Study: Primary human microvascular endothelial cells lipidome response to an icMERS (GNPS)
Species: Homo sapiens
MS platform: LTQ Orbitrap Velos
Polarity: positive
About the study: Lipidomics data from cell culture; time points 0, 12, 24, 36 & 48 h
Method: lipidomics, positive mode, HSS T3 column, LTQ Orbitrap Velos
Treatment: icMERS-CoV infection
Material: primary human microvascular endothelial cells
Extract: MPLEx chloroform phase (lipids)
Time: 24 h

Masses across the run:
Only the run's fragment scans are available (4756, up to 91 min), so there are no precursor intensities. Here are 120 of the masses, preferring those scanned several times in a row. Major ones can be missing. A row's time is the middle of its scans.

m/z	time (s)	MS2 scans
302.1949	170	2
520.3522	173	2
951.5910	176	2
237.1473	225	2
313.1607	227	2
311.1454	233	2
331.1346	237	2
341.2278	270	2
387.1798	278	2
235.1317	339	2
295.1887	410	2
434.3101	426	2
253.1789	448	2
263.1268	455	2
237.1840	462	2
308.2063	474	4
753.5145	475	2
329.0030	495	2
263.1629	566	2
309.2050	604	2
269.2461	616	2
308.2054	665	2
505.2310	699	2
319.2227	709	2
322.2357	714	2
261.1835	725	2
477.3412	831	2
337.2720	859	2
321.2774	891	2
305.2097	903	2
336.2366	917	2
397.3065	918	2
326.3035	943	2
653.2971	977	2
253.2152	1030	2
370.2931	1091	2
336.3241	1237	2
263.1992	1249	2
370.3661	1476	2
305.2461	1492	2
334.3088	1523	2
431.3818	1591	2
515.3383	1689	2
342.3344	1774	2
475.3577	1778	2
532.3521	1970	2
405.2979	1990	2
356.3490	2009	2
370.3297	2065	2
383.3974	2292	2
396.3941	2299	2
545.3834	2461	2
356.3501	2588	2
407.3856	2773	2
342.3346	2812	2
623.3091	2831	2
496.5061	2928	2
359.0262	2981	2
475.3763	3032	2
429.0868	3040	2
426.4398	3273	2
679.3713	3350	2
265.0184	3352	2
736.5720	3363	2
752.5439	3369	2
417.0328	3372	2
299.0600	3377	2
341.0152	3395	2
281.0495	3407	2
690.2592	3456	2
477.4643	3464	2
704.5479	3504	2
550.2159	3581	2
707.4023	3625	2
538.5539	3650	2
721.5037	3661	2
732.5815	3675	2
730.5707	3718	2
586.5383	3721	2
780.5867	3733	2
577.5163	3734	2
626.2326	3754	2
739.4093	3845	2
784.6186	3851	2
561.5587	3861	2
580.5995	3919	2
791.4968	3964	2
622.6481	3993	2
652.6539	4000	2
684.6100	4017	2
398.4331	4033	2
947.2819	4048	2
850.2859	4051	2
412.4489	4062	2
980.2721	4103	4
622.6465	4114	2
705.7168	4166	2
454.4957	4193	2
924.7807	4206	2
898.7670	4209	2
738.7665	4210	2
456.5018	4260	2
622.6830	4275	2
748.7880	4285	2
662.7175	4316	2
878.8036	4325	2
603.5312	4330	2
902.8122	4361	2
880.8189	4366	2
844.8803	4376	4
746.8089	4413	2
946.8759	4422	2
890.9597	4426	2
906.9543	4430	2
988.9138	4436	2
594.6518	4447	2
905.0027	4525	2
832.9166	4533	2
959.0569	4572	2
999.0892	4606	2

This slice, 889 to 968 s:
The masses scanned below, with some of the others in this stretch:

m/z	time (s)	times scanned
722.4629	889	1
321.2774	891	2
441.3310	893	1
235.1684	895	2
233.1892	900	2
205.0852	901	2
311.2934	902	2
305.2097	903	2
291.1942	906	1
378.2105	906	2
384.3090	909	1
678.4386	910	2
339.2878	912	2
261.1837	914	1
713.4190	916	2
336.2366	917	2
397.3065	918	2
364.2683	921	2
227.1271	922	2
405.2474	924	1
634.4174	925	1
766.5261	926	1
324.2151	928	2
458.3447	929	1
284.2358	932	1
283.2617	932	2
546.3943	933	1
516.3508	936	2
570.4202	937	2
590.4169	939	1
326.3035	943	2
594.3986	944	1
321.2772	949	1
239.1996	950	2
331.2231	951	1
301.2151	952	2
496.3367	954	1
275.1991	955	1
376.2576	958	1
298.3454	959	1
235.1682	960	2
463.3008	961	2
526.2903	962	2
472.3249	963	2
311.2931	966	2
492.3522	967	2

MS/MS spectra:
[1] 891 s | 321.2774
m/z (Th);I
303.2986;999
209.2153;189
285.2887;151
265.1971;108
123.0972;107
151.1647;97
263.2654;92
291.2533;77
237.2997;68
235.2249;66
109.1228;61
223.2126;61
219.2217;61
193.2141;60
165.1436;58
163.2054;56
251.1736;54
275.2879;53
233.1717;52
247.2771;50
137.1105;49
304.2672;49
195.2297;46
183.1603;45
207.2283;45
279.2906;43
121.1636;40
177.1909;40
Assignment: The ion is C21H37O2+. A better scan would help confirm this. Much of the strong signal is not assigned to this ion.

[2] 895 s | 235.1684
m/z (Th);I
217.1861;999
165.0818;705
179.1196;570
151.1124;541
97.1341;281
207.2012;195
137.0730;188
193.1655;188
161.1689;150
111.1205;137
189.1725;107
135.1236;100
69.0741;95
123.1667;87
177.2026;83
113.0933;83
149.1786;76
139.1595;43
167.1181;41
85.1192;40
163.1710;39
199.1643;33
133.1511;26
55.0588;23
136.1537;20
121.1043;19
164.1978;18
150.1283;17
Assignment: The ion is C15H23O2+. A better scan would help confirm this. Much of the strong signal is not assigned to this ion.

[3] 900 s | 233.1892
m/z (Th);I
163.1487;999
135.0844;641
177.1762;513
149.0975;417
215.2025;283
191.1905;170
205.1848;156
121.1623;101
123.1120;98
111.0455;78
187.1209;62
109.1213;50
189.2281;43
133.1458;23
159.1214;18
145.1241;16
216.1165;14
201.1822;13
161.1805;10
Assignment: The ion is C16H25O+. A better scan would help confirm this. Much of the strong signal is not assigned to this ion.

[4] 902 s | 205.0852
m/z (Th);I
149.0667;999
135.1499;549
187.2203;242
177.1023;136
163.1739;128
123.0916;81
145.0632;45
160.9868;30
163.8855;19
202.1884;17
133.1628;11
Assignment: Best ion formula, uncertain: C12H13O3+. A better scan would help confirm this. Much of the strong signal is not assigned to this ion.

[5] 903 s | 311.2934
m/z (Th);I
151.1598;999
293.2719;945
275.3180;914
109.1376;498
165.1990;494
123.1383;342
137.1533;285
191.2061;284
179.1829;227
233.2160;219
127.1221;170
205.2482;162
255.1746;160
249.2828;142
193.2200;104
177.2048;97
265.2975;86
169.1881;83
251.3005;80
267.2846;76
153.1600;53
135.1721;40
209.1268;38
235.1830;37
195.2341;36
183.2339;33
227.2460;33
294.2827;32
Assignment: Best ion formula, uncertain: C20H39O2+. Much of the strong signal is not assigned to this ion.

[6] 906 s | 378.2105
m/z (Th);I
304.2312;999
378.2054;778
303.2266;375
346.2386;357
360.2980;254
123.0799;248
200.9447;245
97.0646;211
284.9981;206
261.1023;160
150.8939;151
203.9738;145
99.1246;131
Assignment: Low-mass fragments fit 123.0799 C8H11O+, 97.0646 C6H9O+. No confident formula. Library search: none.

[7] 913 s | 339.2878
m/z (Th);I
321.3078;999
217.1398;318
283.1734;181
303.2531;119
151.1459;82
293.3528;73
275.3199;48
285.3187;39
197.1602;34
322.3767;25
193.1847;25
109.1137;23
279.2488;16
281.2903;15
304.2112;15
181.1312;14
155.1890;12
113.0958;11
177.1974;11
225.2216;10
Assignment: The ion is C21H39O3+. A better scan would help confirm this. Much of the strong signal is not assigned to this ion.

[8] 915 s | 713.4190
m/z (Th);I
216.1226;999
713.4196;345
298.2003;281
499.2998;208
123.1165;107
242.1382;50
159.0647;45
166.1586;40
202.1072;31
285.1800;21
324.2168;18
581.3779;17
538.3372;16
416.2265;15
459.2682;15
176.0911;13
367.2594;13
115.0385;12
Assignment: Best ion formula, uncertain: C36H61N2O12+.
Assigned peaks:
- 713.4196 precursor
- 499.2998 C25H43N2O8+
- 298.2003 C16H28NO4+
- 242.1382 C12H20NO4+
- 216.1226 C10H18NO4+
- 166.1586 C11H20N+
- 159.0647 C7H11O4+
- 123.1165 C9H15+

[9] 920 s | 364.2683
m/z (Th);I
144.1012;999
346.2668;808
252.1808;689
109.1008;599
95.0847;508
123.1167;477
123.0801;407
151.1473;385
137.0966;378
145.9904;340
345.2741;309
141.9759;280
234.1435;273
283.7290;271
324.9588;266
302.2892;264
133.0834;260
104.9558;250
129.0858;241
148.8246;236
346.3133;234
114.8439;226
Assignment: Low-mass fragments fit 151.1473 C11H19+, 144.1012 C7H14NO2+, 123.1167 C9H15+, 123.0801 C8H11O+, 109.1008 C8H13+, 95.0847 C7H11+. No confident formula. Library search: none.

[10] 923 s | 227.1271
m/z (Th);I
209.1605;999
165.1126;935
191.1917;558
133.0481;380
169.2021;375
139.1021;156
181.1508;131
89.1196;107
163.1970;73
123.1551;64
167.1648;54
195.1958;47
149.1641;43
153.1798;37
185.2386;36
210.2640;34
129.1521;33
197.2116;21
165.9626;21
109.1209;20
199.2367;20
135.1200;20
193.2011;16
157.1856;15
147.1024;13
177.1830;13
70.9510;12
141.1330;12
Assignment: The ion is C12H19O4+. A better scan would help confirm this. Much of the strong signal is not assigned to this ion.

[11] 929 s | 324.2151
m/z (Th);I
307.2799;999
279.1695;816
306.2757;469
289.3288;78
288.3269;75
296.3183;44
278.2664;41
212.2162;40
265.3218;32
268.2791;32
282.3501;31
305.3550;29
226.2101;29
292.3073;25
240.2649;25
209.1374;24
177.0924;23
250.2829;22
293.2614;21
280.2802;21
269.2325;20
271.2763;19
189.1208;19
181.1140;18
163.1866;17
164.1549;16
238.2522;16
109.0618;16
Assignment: Best ion formula, uncertain: C18H30NO4+. A better scan would help confirm this. Much of the strong signal is not assigned to this ion.

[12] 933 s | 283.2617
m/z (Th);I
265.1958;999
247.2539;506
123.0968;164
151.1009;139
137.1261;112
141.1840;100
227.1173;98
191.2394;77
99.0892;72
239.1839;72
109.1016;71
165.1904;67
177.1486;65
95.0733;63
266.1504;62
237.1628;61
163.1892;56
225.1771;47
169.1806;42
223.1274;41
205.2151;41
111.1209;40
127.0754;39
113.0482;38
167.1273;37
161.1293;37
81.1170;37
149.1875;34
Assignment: Best ion formula, uncertain: C18H35O2+. Much of the strong signal is not assigned to this ion.

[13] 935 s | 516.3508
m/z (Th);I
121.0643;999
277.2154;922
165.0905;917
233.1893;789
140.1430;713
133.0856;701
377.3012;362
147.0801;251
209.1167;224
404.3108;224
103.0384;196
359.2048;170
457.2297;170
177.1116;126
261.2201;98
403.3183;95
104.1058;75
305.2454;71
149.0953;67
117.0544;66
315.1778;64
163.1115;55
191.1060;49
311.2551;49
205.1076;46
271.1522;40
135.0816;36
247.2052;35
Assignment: Tentative formulas, best first: C27H50NO8+, score 0.78. If C27H50NO8+: fragments: 403.3183 C26H43O3+, 359.2048 C18H31O7+, 305.2454 C20H33O2+, 277.2154 C18H29O2+, 261.2201 C18H29O+, 233.1893 C16H25O+, 209.1167 C12H17O3+, 191.1060 C12H15O2+, 165.0905 C10H13O2+, 163.1115 C11H15O+, 149.0953 C10H13O+, 147.0801 C10H11O+, 121.0643 C8H9O+, 117.0544 C5H9O3+, 103.0384 C4H7O3+. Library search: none.

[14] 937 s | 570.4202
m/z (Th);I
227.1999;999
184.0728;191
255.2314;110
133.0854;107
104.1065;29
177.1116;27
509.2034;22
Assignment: [M+NH4]+ of C28H56O10; a weak lead is CCCCCCCCCCCC(=O)OCCOCCOCCOCCOCCOCCOCCOCCO or something close to it.
Assigned peaks:
- 255.2314 C16H31O2+
- 227.1999 C14H27O2+
- 133.0854 C6H13O3+

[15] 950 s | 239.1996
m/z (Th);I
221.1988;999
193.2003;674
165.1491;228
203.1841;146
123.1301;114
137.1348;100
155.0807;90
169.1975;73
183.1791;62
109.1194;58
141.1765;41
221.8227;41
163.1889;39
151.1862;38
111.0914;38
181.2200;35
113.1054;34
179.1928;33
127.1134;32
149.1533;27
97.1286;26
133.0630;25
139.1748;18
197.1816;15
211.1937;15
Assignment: The ion is C15H27O2+. A better scan would help confirm this. Much of the strong signal is not assigned to this ion.

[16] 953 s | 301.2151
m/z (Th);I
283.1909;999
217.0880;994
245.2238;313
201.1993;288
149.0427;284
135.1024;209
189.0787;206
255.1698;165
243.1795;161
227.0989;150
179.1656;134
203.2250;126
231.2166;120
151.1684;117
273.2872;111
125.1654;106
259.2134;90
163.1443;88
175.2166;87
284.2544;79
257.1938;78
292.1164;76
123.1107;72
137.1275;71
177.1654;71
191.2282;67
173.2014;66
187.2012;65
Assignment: The ion is C20H29O2+. A better scan would help confirm this.

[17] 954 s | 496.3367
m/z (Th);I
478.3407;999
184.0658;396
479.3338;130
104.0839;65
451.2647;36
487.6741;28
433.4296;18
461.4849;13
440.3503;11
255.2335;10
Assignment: Best ion formula, uncertain: C24H51NO7P+. A better scan would help confirm this. Much of the strong signal is not assigned to this ion.

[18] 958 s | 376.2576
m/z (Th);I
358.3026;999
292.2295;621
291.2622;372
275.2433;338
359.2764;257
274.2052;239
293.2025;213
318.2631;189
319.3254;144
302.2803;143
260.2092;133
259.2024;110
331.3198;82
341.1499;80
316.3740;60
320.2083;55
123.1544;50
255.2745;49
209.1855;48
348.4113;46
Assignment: Best ion formula, uncertain: C21H34N3O3+. A better scan would help confirm this.

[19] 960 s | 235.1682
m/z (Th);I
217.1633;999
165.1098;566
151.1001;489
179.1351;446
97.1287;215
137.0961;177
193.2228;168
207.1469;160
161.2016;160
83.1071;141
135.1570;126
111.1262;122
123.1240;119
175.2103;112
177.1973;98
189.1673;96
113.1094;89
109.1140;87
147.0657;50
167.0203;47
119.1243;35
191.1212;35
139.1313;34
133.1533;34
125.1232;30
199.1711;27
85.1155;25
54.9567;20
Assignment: Best ion formula, uncertain: C15H23O2+. Much of the strong signal is not assigned to this ion.

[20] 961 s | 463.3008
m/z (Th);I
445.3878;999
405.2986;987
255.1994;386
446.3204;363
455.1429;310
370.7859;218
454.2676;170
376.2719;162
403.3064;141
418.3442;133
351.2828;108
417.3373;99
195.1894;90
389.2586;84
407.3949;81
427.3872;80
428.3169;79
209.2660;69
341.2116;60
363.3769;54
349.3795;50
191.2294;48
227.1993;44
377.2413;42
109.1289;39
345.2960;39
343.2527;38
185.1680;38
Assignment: Best ion formula, uncertain: C25H44NaO6+. Another ion of the same compound would help confirm this. Much of the strong signal is not assigned to this ion.

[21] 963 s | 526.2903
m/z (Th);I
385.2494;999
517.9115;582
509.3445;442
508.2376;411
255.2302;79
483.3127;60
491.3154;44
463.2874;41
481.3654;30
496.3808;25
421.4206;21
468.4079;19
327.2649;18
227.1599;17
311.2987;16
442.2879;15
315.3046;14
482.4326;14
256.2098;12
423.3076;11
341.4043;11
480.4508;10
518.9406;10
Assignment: The ion is C27H45NO7P+. A better scan would help confirm this. Much of the strong signal is not assigned to this ion.

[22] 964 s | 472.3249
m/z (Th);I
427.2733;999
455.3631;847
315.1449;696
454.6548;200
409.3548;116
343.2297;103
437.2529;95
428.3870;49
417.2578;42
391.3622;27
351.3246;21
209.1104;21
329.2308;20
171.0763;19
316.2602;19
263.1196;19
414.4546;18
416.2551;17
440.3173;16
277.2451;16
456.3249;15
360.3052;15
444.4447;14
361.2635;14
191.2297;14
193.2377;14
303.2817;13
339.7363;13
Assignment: Best ion formula, uncertain: C25H46NO7+. A better scan would help confirm this. Much of the strong signal is not assigned to this ion.

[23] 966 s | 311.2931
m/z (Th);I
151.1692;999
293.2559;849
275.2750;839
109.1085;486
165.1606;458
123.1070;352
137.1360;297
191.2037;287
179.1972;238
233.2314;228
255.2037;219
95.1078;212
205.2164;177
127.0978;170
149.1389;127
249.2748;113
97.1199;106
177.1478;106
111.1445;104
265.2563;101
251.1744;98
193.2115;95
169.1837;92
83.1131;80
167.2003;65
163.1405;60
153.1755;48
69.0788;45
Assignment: Best ion formula, uncertain: C20H39O2+. A better scan would help confirm this. Much of the strong signal is not assigned to this ion.

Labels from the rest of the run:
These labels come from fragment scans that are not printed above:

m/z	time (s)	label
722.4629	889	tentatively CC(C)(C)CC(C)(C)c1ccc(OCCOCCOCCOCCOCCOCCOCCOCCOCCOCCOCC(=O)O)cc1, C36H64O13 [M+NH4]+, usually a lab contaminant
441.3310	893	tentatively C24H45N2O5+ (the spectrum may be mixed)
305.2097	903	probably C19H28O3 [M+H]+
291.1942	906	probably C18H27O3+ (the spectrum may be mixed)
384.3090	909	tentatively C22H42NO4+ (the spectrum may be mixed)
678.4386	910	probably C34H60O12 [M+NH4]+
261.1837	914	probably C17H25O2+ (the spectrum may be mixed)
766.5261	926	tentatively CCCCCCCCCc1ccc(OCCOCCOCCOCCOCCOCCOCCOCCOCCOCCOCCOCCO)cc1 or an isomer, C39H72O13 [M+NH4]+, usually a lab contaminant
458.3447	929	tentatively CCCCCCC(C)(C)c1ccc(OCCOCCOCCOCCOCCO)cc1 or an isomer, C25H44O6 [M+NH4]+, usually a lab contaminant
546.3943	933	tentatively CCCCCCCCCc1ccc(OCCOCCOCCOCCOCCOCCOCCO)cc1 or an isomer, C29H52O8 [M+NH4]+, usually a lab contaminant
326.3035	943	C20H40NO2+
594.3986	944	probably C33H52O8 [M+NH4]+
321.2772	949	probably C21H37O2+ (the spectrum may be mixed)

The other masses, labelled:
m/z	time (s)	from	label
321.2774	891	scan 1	probably C21H37O2+ (the spectrum may be mixed)
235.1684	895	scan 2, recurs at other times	probably C15H23O2+ (the spectrum may be mixed) (perhaps background, or a peak's tail)
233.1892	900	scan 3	probably C16H25O+ (the spectrum may be mixed)
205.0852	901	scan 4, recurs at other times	tentatively C12H13O3+ (the spectrum may be mixed) (perhaps background, or a peak's tail)
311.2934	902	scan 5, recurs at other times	tentatively C20H39O2+ (the spectrum may be mixed) (perhaps background, or a peak's tail)
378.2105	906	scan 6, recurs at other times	no label (perhaps background, or a peak's tail)
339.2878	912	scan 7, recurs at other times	probably C21H39O3+ (the spectrum may be mixed) (perhaps background, or a peak's tail)
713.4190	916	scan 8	tentatively C36H61N2O12+
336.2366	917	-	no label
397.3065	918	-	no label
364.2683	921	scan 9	no label
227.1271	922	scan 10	probably C12H19O4+ (the spectrum may be mixed)
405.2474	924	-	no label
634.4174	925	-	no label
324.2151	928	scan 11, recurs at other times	tentatively C18H30NO4+ (the spectrum may be mixed) (perhaps background, or a peak's tail)
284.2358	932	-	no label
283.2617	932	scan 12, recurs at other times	tentatively C18H35O2+ (the spectrum may be mixed) (perhaps background, or a peak's tail)
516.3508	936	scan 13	no label
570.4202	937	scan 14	tentatively CCCCCCCCCCCC(=O)OCCOCCOCCOCCOCCOCCOCCOCCO or an isomer, C28H56O10 [M+NH4]+, usually a lab contaminant
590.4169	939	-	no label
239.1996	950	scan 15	probably C15H27O2+ (the spectrum may be mixed)
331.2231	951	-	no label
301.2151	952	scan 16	probably C20H29O2+
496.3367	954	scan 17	tentatively C24H51NO7P+ (the spectrum may be mixed)
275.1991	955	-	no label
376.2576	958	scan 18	tentatively C21H34N3O3+
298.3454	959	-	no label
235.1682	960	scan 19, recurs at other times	tentatively C15H23O2+ (the spectrum may be mixed) (perhaps background, or a peak's tail)
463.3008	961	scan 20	tentatively C25H44NaO6+ (the spectrum may be mixed)
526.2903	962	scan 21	probably C27H45NO7P+ (the spectrum may be mixed)
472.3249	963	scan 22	tentatively C25H46NO7+ (the spectrum may be mixed)
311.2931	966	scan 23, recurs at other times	tentatively C20H39O2+ (the spectrum may be mixed) (perhaps background, or a peak's tail)
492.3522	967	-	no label